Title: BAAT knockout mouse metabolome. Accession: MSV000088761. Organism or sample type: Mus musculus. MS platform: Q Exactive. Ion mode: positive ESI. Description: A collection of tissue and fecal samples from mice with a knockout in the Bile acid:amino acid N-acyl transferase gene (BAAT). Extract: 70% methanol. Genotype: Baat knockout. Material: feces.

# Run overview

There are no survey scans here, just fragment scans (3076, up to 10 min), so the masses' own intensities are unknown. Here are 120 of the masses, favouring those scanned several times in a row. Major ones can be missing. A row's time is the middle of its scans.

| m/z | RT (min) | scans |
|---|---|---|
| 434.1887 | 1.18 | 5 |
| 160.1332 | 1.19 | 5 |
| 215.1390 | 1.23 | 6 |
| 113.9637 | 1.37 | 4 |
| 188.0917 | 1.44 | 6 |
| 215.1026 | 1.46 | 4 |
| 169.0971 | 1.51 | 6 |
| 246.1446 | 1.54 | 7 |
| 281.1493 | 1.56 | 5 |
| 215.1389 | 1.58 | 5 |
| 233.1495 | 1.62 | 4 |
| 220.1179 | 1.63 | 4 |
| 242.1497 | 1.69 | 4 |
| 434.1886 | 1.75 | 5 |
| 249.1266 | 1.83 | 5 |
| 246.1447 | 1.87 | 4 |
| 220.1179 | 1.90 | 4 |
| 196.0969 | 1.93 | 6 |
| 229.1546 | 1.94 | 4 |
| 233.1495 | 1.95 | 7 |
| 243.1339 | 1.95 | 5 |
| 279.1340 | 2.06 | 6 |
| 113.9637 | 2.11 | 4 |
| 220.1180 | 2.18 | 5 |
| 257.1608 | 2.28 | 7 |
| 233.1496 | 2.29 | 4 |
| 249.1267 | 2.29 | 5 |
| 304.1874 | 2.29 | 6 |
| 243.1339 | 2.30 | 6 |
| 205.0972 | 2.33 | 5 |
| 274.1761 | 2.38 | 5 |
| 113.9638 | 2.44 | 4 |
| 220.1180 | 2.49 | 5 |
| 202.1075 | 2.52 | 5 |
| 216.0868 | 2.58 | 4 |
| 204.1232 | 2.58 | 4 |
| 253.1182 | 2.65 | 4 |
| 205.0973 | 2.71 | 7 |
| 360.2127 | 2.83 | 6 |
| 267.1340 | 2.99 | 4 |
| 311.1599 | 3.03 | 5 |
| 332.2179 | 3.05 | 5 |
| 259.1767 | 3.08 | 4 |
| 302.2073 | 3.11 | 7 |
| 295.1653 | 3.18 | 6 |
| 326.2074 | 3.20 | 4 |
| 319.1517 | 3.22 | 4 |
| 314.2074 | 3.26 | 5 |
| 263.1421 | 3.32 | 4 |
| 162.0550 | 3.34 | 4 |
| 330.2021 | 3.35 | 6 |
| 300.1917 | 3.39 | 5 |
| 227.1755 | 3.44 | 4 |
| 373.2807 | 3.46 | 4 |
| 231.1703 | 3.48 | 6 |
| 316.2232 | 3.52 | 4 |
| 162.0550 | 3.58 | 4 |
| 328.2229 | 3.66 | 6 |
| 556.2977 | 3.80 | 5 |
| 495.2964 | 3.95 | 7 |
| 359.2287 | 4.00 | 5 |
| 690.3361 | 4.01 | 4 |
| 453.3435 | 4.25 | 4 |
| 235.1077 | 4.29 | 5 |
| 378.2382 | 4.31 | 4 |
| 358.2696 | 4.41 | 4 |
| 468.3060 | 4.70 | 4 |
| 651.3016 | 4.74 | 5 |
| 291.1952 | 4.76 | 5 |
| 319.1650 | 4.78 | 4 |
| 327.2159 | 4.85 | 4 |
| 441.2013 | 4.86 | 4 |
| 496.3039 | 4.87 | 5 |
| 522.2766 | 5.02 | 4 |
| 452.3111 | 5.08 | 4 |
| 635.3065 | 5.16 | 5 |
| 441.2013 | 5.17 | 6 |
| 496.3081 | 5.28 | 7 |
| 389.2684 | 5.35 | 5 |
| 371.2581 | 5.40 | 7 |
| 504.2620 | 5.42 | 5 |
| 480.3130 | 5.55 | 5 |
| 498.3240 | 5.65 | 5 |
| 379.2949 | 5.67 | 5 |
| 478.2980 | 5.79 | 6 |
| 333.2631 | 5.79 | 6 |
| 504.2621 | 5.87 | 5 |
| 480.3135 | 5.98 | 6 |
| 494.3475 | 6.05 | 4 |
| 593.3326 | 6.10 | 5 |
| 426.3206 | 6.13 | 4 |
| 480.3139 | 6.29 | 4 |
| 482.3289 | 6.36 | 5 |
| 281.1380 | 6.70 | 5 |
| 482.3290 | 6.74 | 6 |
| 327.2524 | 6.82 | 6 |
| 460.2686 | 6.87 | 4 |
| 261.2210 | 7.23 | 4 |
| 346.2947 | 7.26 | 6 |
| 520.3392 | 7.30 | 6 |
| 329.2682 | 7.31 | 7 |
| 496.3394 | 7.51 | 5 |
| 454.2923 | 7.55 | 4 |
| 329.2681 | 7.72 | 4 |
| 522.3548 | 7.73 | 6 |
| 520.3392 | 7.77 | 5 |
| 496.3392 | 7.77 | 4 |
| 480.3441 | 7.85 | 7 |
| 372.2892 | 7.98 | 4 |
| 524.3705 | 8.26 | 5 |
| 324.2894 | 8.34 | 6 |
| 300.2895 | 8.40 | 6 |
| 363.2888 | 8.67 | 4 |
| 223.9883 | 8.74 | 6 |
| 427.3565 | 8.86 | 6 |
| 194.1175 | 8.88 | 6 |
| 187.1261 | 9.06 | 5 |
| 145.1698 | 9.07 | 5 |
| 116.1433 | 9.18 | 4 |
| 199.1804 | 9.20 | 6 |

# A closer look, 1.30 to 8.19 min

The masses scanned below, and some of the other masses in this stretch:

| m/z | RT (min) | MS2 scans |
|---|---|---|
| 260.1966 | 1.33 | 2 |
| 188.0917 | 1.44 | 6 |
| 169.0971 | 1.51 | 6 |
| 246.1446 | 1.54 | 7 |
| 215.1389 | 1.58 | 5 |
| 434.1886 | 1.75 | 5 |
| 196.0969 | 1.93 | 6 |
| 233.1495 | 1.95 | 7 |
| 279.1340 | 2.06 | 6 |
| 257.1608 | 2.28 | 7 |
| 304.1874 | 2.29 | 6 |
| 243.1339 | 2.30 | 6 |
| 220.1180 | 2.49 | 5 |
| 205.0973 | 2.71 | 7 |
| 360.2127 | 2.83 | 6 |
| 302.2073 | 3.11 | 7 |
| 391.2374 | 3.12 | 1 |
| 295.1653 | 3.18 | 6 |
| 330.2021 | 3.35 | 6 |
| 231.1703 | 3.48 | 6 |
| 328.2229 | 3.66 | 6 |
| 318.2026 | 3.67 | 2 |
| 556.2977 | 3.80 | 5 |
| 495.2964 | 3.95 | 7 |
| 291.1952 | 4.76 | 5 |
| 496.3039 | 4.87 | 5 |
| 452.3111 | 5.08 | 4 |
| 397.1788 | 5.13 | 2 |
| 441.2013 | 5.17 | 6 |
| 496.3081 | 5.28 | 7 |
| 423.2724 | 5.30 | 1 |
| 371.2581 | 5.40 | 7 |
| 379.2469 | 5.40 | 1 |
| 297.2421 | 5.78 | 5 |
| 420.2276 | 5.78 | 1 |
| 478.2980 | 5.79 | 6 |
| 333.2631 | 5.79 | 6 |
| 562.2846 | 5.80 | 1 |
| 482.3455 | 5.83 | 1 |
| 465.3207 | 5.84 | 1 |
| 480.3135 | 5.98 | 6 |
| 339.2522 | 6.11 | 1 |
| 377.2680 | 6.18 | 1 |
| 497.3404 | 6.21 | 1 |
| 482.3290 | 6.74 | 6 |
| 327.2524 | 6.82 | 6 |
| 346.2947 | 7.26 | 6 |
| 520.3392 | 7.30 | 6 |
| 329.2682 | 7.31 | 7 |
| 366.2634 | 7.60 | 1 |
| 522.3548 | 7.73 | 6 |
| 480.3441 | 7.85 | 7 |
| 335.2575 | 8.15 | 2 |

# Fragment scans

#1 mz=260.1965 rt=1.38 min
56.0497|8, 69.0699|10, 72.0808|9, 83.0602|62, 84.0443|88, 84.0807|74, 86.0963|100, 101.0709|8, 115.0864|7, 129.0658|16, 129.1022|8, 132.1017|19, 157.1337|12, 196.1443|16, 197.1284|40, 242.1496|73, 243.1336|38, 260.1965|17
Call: Likely formula C12H25N3O3 ([M+H]+, ion C12H26N3O3+). (p = 0.93). Class: Carboxylic acids and derivatives.
Chance of each structure for C12H25N3O3 [M+H]+: leucyllysine, CC(C)CC(N)C(=O)NC(CCCCN)C(=O)O, p=0.13; isoleucyl-lysine, CCC(C)C(N)C(=O)NC(CCCCN)C(=O)O, p=0.04; not listed, p=0.83
Annotated peaks: 260.1965 C12H26N3O3+ precursor; 197.1284 C10H17N2O2+; 196.1443 C10H18N3O+; 157.1337 C8H17N2O+ loss of C4H9NO2; 132.1017 C6H14NO2+ loss of C6H12N2O; 129.1022 C6H13N2O+ loss of C6H13NO2; 129.0658 C5H9N2O2+ loss of C7H17NO; 115.0864 C5H11N2O+ loss of C7H15NO2; 101.0709 C4H9N2O+ loss of C8H17NO2; 86.0963 C5H12N+ loss of C7H14N2O3; 84.0807 C5H10N+ loss of C7H16N2O3; 84.0443 C4H6NO+ loss of C8H20N2O2; 83.0602 C4H7N2+ loss of C8H19NO3; 72.0808 C4H10N+ loss of C8H16N2O3; 69.0699 C5H9+ loss of C7H17N3O3; 56.0497 C3H6N+

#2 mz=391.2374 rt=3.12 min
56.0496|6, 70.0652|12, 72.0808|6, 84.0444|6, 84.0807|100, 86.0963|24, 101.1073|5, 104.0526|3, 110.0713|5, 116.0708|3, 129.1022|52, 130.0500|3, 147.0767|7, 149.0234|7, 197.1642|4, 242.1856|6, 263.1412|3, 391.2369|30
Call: Likely formula C17H34N4O4S ([M+H]+, ion C17H35N4O4S+). (p = 0.91). Class: Polypeptides.
Annotated peaks: 391.2369 C17H35N4O4S+ precursor; 242.1856 C12H24N3O2+ loss of C5H11NO2S; 149.0234 C8H5O3+; 147.0767 C5H11N2O3+; 129.1022 C6H13N2O+; 110.0713 C5H8N3+; 101.1073 C5H13N2+; 86.0963 C5H12N+; 84.0807 C5H10N+; 84.0444 C4H6NO+; 72.0808 C4H10N+; 70.0652 C4H8N+; 56.0496 C3H6N+

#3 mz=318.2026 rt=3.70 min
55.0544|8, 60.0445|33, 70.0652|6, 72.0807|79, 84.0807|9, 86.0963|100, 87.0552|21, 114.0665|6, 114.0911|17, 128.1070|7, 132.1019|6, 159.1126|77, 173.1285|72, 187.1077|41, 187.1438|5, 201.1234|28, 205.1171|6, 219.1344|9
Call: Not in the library, but it fragments like Ser-Ile (CCC(C)C(NC(=O)C(N)CO)C(=O)O) offset by +99.0684 = +C5H9NO. (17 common, 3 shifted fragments) Formula C14H27N3O5, [M+H]+. The scaffold is a hypothesis.
Annotated peaks: 219.1344 C9H19N2O4+ loss of C5H9NO; 201.1234 C9H17N2O3+ loss of C5H11NO2; 187.1077 C8H15N2O3+ loss of C6H13NO2; 173.1285 C8H17N2O2+ loss of C6H11NO3; 159.1126 C7H15N2O2+ loss of C7H13NO3; 132.1019 C6H14NO2+ loss of C8H14N2O3; 128.1070 C7H14NO+ loss of C7H14N2O4; 87.0552 C3H7N2O+; 86.0963 C5H12N+; 84.0807 C5H10N+; 72.0807 C4H10N+; 70.0652 C4H8N+; 60.0445 C2H6NO+; 55.0544 C4H7+

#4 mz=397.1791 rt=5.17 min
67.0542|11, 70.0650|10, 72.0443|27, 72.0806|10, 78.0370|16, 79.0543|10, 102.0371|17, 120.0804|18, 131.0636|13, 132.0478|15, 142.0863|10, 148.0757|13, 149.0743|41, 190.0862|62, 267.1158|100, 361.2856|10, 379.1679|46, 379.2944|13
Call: Likely formula C19H28N2O5S ([M+H]+, ion C19H29N2O5S+). (p = 0.97).
Chance of each structure for C19H28N2O5S [M+H]+: CC(C)(CO)C(O)C(=O)NCCC(=O)NCCSC(=O)Cc1ccccc1 (in silico), p=0.24; not listed, p=0.76
Annotated peaks: 379.1679 C19H27N2O4S+ loss of H2O; 267.1158 C13H19N2O2S+ loss of C6H10O3; 190.0862 C11H12NO2+; 149.0743 C5H13N2OS+; 148.0757 C9H10NO+; 142.0863 C7H12NO2+; 132.0478 C5H10NOS+; 131.0636 C5H11N2S+; 120.0804 C8H10N+; 102.0371 C4H8NS+; 79.0543 C6H7+; 78.0370 C2H8NS+; 72.0806 C4H10N+; 72.0443 C3H6NO+; 70.0650 C4H8N+; 67.0542 C5H7+

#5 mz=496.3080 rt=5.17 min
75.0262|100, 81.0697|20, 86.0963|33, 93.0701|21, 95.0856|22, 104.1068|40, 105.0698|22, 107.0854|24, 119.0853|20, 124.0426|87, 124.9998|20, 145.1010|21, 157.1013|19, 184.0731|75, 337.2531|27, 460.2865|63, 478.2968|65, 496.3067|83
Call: Ion C27H46NO5S+; neutral C27H45NO5S, RDBE 6; structure open.
Annotated peaks: 496.3067 C27H46NO5S+ precursor; 478.2968 C27H44NO4S+ loss of H2O; 460.2865 C27H42NO3S+ loss of 2 H2O; 337.2531 C24H33O+; 157.1013 C12H13+; 145.1010 C11H13+; 124.0426 C3H10NO2S+; 119.0853 C9H11+; 107.0854 C8H11+; 105.0698 C8H9+; 104.1068 C5H14NO+; 95.0856 C7H11+; 93.0701 C7H9+; 86.0963 C5H12N+; 81.0697 C6H9+; 75.0262 C3H7S+

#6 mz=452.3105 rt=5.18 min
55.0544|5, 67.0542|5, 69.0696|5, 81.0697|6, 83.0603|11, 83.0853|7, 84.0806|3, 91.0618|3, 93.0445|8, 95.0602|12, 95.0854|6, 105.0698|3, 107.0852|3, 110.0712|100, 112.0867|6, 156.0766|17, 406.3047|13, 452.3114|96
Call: Likely formula C24H41N3O5 ([M+H]+, ion C24H42N3O5+). (p = 0.90). Class: Carboxylic acids and derivatives.
Chance of each structure for C24H41N3O5 [M+H]+: O=C(O)CCCCCCCCCCCCCCCCC(=O)NC(Cc1cnc[nH]1)C(=O)O (in silico), p=0.09; O=C(CCCCCCCC1OC1CCCCCCCCO)NC(Cc1cnc[nH]1)C(=O)O (in silico), p=0.05; not listed, p=0.86
Annotated peaks: 452.3114 C24H42N3O5+ precursor; 406.3047 C23H40N3O3+ loss of CH2O2; 156.0766 C6H10N3O2+; 112.0867 C5H10N3+; 110.0712 C5H8N3+; 95.0854 C7H11+; 95.0602 C5H7N2+; 93.0445 C5H5N2+; 83.0853 C6H11+; 83.0603 C4H7N2+; 81.0697 C6H9+; 69.0696 C5H9+; 67.0542 C5H7+; 55.0544 C4H7+

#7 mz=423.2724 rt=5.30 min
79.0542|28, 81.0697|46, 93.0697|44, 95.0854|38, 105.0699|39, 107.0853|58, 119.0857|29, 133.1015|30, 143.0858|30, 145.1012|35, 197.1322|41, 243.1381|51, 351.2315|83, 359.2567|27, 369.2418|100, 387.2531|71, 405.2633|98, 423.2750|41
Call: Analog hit: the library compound | CC(CCC(=O)O)C1CCC2C3C(=O)C(O)C4CC(O)CCC4(C)C3CCC12C | [M+H]+ | delta +15.9949 | +O. (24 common, 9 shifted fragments) So [M+H]+ of C24H38O6. The formula is firmer than the structure.
Annotated peaks: 423.2750 C24H39O6+ precursor; 405.2633 C24H37O5+ loss of H2O; 387.2531 C24H35O4+ loss of 2 H2O; 369.2418 C24H33O3+ loss of 3 H2O; 359.2567 C23H35O3+ loss of CH2O2 + H2O; 351.2315 C24H31O2+; 197.1322 C15H17+; 145.1012 C11H13+; 143.0858 C11H11+; 133.1015 C10H13+; 119.0857 C9H11+; 107.0853 C8H11+; 105.0699 C8H9+; 95.0854 C7H11+; 93.0697 C7H9+; 81.0697 C6H9+

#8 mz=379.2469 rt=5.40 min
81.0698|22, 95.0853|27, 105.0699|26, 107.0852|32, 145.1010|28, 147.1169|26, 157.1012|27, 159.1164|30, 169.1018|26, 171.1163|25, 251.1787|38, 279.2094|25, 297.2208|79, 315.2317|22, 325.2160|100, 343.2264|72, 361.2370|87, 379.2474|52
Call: Level 3: related to the [M+H-H2O]+ ion of aphidicolin, CC1(CO)C(O)CCC2(C)C1CCC1CC3CC12CCC3(O)CO, with +C2H2O2 (+58.0055 Da). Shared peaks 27, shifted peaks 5. That gives C22H35O5+. The formula is firmer than the structure.
Annotated peaks: 379.2474 C22H35O5+ precursor; 361.2370 C22H33O4+ loss of H2O; 343.2264 C22H31O3+ loss of 2 H2O; 325.2160 C22H29O2+ loss of 3 H2O; 315.2317 C21H31O2+ loss of CH2O2 + H2O; 171.1163 C13H15+; 159.1164 C12H15+; 157.1012 C12H13+; 147.1169 C11H15+; 145.1010 C11H13+; 107.0852 C8H11+; 105.0699 C8H9+; 95.0853 C7H11+; 81.0698 C6H9+

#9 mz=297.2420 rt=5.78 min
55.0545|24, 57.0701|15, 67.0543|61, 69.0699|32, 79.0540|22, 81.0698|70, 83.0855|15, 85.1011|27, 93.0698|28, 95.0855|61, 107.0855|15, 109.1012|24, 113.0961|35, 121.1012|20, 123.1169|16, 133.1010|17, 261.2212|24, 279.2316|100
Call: FA 18:1;O2, C18H34O4, [M+H-H2O]+ (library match). Compound class: fatty acid.
Annotated peaks: 279.2316 C18H31O2+ loss of H2O; 261.2212 C18H29O+ loss of 2 H2O; 133.1010 C10H13+; 123.1169 C9H15+ loss of C9H18O3; 121.1012 C9H13+ loss of C9H20O3; 113.0961 C7H13O+ loss of C11H20O2; 109.1012 C8H13+ loss of C10H20O3; 107.0855 C8H11+ loss of C10H22O3; 95.0855 C7H11+; 93.0698 C7H9+; 85.1011 C6H13+; 83.0855 C6H11+; 81.0698 C6H9+; 79.0540 C6H7+; 69.0699 C5H9+; 67.0543 C5H7+; 57.0701 C4H9+; 55.0545 C4H7+

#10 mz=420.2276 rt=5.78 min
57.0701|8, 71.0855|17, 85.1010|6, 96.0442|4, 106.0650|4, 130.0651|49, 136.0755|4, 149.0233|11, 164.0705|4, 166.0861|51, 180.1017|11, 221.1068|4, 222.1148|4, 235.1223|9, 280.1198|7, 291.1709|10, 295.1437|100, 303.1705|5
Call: Candidate ion formulas, none certain: C25H30N3O3+, score 0.89. The first would be C25H29N3O3 as [M+H]+. Assuming C25H30N3O3+: assigned ions: 303.1705 C17H23N2O3+, 295.1437 C18H19N2O2+, 291.1709 C16H23N2O3+, 235.1223 C16H15N2+, 221.1068 C15H13N2+, 180.1017 C10H14NO2+, 166.0861 C9H12NO2+, 164.0705 C9H10NO2+, 149.0233 C8H5O3+, 130.0651 C9H8N+, 106.0650 C7H8N+, 85.1010 C6H13+, 71.0855 C5H11+, 57.0701 C4H9+.

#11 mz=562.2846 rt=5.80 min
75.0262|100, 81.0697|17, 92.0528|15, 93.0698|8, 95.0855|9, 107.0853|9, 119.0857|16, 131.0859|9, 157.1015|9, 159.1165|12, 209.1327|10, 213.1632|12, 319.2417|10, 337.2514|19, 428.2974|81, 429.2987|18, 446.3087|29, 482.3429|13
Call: Best ion formula, uncertain: C27H48NO7S2+. A better scan would help confirm this. (p = 0.69).
Chance of each structure for C27H47NO7S2 [M+H]+: CSCCNC(=O)CCC(C)C1CCC2C3C(O)CC4CC(OS(=O)(=O)O)CCC4(C)C3CC(O)C12C (in silico), p=0.08; CSCCNC(=O)CCC(C)C1CCC2C3C(OS(=O)(=O)O)CC4CC(O)CCC4(C)C3CC(O)C12C (in silico), p=0.03; not listed, p=0.89
Annotated peaks: 337.2514 C24H33O+; 319.2417 C24H31+; 213.1632 C16H21+; 209.1327 C16H17+; 159.1165 C12H15+; 157.1015 C12H13+; 131.0859 C10H11+; 119.0857 C9H11+; 107.0853 C8H11+; 95.0855 C7H11+; 93.0698 C7H9+; 92.0528 C3H10NS+; 81.0697 C6H9+; 75.0262 C3H7S+

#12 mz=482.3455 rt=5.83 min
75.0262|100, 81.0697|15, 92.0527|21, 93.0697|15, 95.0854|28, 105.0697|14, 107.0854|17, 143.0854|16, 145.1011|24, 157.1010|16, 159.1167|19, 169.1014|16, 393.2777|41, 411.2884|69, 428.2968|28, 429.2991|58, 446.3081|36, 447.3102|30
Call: Likely formula C27H44O6 ([M+NH4]+, ion C27H48NO6+). (p = 0.88). Class: Steroids and steroid derivatives. A better scan would help confirm this.
Annotated peaks: 447.3102 C27H43O5+ loss of H2O + NH3; 429.2991 C27H41O4+ loss of 2 H2O + NH3; 411.2884 C27H39O3+; 393.2777 C27H37O2+; 169.1014 C13H13+; 159.1167 C12H15+; 157.1010 C12H13+; 145.1011 C11H13+; 143.0854 C11H11+; 107.0854 C8H11+; 105.0697 C8H9+; 95.0854 C7H11+; 93.0697 C7H9+; 81.0697 C6H9+

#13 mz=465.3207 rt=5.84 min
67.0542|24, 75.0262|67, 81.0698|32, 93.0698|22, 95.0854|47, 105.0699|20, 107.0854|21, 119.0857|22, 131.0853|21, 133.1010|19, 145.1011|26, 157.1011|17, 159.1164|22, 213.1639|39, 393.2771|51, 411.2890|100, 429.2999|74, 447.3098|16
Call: Appears at about the same time as scan 12, and together they fit one molecule, C27H44O6, as [M+NH4]+ there and [M+H]+ here. That would make the ion C27H45O6+.
Annotated peaks: 447.3098 C27H43O5+ loss of H2O; 429.2999 C27H41O4+ loss of 2 H2O; 411.2890 C27H39O3+ loss of 3 H2O; 393.2771 C27H37O2+; 213.1639 C16H21+; 159.1164 C12H15+; 157.1011 C12H13+; 145.1011 C11H13+; 133.1010 C10H13+; 131.0853 C10H11+; 119.0857 C9H11+; 107.0854 C8H11+; 105.0699 C8H9+; 95.0854 C7H11+; 93.0698 C7H9+; 81.0698 C6H9+; 67.0542 C5H7+

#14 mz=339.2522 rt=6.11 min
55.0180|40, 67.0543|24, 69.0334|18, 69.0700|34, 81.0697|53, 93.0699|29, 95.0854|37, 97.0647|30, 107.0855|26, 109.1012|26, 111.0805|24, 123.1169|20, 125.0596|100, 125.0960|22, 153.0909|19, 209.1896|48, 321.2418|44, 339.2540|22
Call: Ion formula C20H35O4+; adduct and structure open. (p = 1.00).
Annotated peaks: 339.2540 C20H35O4+ precursor; 321.2418 C20H33O3+ loss of H2O; 209.1896 C14H25O+ loss of C6H10O3; 153.0909 C9H13O2+ loss of C11H22O2; 125.0960 C8H13O+; 125.0596 C7H9O2+; 123.1169 C9H15+; 111.0805 C7H11O+; 109.1012 C8H13+; 107.0855 C8H11+; 97.0647 C6H9O+; 95.0854 C7H11+; 93.0699 C7H9+; 81.0697 C6H9+; 69.0700 C5H9+; 69.0334 C4H5O+; 67.0543 C5H7+; 55.0180 C3H3O+

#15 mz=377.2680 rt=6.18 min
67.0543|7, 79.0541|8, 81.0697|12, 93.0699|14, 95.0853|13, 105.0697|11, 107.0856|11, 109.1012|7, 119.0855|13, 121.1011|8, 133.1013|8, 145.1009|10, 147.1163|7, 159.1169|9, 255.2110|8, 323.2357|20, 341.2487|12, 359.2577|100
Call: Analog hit: Alfaxalone | CC(=O)C1CCC2C3CCC4CC(O)CCC4(C)C3C(=O)CC12C | [M+H]+ | delta +44.0262 | +C2H4O. 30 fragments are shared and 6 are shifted. So [M+H]+ of C23H36O4. The link is tentative.
Annotated peaks: 359.2577 C23H35O3+ loss of H2O; 323.2357 C23H31O+ loss of 3 H2O; 255.2110 C19H27+ loss of C4H10O4; 159.1169 C12H15+; 147.1163 C11H15+; 145.1009 C11H13+; 133.1013 C10H13+; 121.1011 C9H13+; 119.0855 C9H11+; 109.1012 C8H13+; 107.0856 C8H11+; 105.0697 C8H9+; 95.0853 C7H11+; 93.0699 C7H9+; 81.0697 C6H9+; 79.0541 C6H7+; 67.0543 C5H7+

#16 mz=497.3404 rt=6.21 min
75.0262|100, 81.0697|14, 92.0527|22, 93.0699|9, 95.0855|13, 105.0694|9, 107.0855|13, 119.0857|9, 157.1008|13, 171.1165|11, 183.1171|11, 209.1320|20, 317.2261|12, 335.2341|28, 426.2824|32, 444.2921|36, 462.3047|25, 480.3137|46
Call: Ion formula C27H49N2O4S+; adduct and structure open. (p = 0.98). Class: Steroids and steroid derivatives.
Annotated peaks: 480.3137 C27H46NO4S+ loss of NH3; 462.3047 C27H44NO3S+ loss of H2O + NH3; 444.2921 C27H42NO2S+ loss of 2 H2O + NH3; 426.2824 C27H40NOS+; 183.1171 C14H15+; 171.1165 C13H15+; 157.1008 C12H13+; 119.0857 C9H11+; 107.0855 C8H11+; 105.0694 C8H9+; 95.0855 C7H11+; 93.0699 C7H9+; 92.0527 C3H10NS+; 81.0697 C6H9+; 75.0262 C3H7S+

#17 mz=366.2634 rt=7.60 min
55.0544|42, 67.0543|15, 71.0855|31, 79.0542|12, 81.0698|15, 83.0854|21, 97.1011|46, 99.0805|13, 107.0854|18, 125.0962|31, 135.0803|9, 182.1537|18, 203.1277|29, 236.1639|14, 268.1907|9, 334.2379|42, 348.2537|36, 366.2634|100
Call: Ion formula C21H36NO4+; adduct and structure open. (p = 0.98).
Annotated peaks: 366.2634 C21H36NO4+ precursor; 348.2537 C21H34NO3+ loss of H2O; 334.2379 C20H32NO3+ loss of CH4O; 268.1907 C15H26NO3+ loss of C6H10O; 236.1639 C14H22NO2+ loss of C7H14O2; 203.1277 C10H19O4+ loss of C11H17N; 182.1537 C11H20NO+ loss of C10H16O3; 135.0803 C9H11O+; 125.0962 C8H13O+; 107.0854 C8H11+; 99.0805 C6H11O+; 97.1011 C7H13+; 83.0854 C6H11+; 81.0698 C6H9+; 79.0542 C6H7+; 71.0855 C5H11+; 67.0543 C5H7+; 55.0544 C4H7+

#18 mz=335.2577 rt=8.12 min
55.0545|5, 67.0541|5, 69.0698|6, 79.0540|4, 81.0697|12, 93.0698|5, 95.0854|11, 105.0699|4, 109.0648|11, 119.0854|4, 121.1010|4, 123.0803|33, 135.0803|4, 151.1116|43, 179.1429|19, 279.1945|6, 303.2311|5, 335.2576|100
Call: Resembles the [M+H]+ spectrum of FA 18:3 methyl ester (m/z 293.2475); the precursor differs by +C2H2O. 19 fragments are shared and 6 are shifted. Ion C21H35O3+, neutral C21H34O3. The scaffold is a hypothesis.
Annotated peaks: 335.2576 C21H35O3+ precursor; 303.2311 C20H31O2+ loss of CH4O; 179.1429 C12H19O+ loss of C9H16O2; 151.1116 C10H15O+ loss of C11H20O2; 135.0803 C9H11O+; 123.0803 C8H11O+; 121.1010 C9H13+; 119.0854 C9H11+; 109.0648 C7H9O+; 105.0699 C8H9+; 95.0854 C7H11+; 93.0698 C7H9+; 81.0697 C6H9+; 79.0540 C6H7+; 69.0698 C5H9+; 67.0541 C5H7+; 55.0545 C4H7+

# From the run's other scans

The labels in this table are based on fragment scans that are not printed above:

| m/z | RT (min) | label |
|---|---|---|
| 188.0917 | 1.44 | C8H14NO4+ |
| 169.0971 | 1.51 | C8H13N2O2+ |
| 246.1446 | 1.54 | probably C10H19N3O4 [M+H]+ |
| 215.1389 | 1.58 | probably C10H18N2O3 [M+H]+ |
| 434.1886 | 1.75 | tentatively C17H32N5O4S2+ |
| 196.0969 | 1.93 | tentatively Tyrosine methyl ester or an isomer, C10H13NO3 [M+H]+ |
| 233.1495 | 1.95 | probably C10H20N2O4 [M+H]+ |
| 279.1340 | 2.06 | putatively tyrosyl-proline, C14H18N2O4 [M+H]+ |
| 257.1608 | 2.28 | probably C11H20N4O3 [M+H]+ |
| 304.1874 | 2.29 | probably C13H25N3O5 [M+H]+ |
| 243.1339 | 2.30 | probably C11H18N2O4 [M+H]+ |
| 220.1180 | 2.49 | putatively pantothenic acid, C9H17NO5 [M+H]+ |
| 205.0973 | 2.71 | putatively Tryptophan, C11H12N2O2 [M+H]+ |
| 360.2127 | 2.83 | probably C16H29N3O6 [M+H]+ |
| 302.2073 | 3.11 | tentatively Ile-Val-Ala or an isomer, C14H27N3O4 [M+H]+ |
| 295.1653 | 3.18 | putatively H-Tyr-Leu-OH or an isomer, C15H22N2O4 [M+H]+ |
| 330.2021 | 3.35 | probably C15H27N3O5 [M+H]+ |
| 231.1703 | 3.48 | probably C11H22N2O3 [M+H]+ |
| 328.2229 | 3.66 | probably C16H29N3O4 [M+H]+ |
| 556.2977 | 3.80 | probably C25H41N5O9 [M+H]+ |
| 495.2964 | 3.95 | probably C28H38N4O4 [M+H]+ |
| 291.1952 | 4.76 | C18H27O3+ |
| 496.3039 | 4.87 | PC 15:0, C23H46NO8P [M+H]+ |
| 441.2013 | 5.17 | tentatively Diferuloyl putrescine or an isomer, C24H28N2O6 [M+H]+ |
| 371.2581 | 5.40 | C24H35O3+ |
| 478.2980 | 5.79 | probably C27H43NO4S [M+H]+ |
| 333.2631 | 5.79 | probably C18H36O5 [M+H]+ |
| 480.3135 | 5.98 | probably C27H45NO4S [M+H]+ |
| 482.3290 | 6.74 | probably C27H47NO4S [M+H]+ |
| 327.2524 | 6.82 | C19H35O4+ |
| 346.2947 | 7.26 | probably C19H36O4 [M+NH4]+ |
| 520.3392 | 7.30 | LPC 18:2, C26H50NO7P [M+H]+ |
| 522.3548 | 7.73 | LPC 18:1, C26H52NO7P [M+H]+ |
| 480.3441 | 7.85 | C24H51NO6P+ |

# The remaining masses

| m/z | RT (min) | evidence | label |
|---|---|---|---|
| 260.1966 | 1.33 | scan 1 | probably C12H25N3O3 [M+H]+ |
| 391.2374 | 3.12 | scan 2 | probably C17H34N4O4S [M+H]+ |
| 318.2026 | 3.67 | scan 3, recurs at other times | probably C14H27N3O5 [M+H]+ (perhaps background, or a peak's tail) |
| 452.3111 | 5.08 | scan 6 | probably C24H41N3O5 [M+H]+ |
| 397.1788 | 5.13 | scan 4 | probably C19H28N2O5S [M+H]+ |
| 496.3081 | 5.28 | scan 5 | C27H46NO5S+ |
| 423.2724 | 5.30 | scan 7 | probably C24H38O6 [M+H]+ |
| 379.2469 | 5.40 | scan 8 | C22H35O5+ |
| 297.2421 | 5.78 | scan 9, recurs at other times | putatively FA 18:1;O2, C18H34O4 [M+H-H2O]+ (perhaps background, or a peak's tail) |
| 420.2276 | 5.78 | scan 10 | unknown |
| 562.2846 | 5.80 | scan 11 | tentatively C27H48NO7S2+ |
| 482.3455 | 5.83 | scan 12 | probably C27H44O6 [M+NH4]+ |
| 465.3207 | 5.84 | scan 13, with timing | probably [M+H]+ of the molecule that gives 482.3455 (C27H44O6) |
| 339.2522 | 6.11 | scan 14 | C20H35O4+ |
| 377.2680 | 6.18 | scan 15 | probably C23H36O4 [M+H]+ |
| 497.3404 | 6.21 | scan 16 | C27H49N2O4S+ |
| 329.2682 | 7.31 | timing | probably [M+H]+ of the molecule that gives 346.2947 (C19H36O4) |
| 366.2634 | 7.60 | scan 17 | C21H36NO4+ |
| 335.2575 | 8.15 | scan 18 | probably C21H34O3 [M+H]+ |

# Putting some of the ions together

- At 5.83 min, 2 masses probably come from one molecule, C27H44O6: 482.3455 [M+NH4]+ and 465.3207 [M+H]+.
- At 7.26 min, 2 masses probably come from one molecule, C19H36O4: 346.2947 [M+NH4]+ and 329.2682 [M+H]+.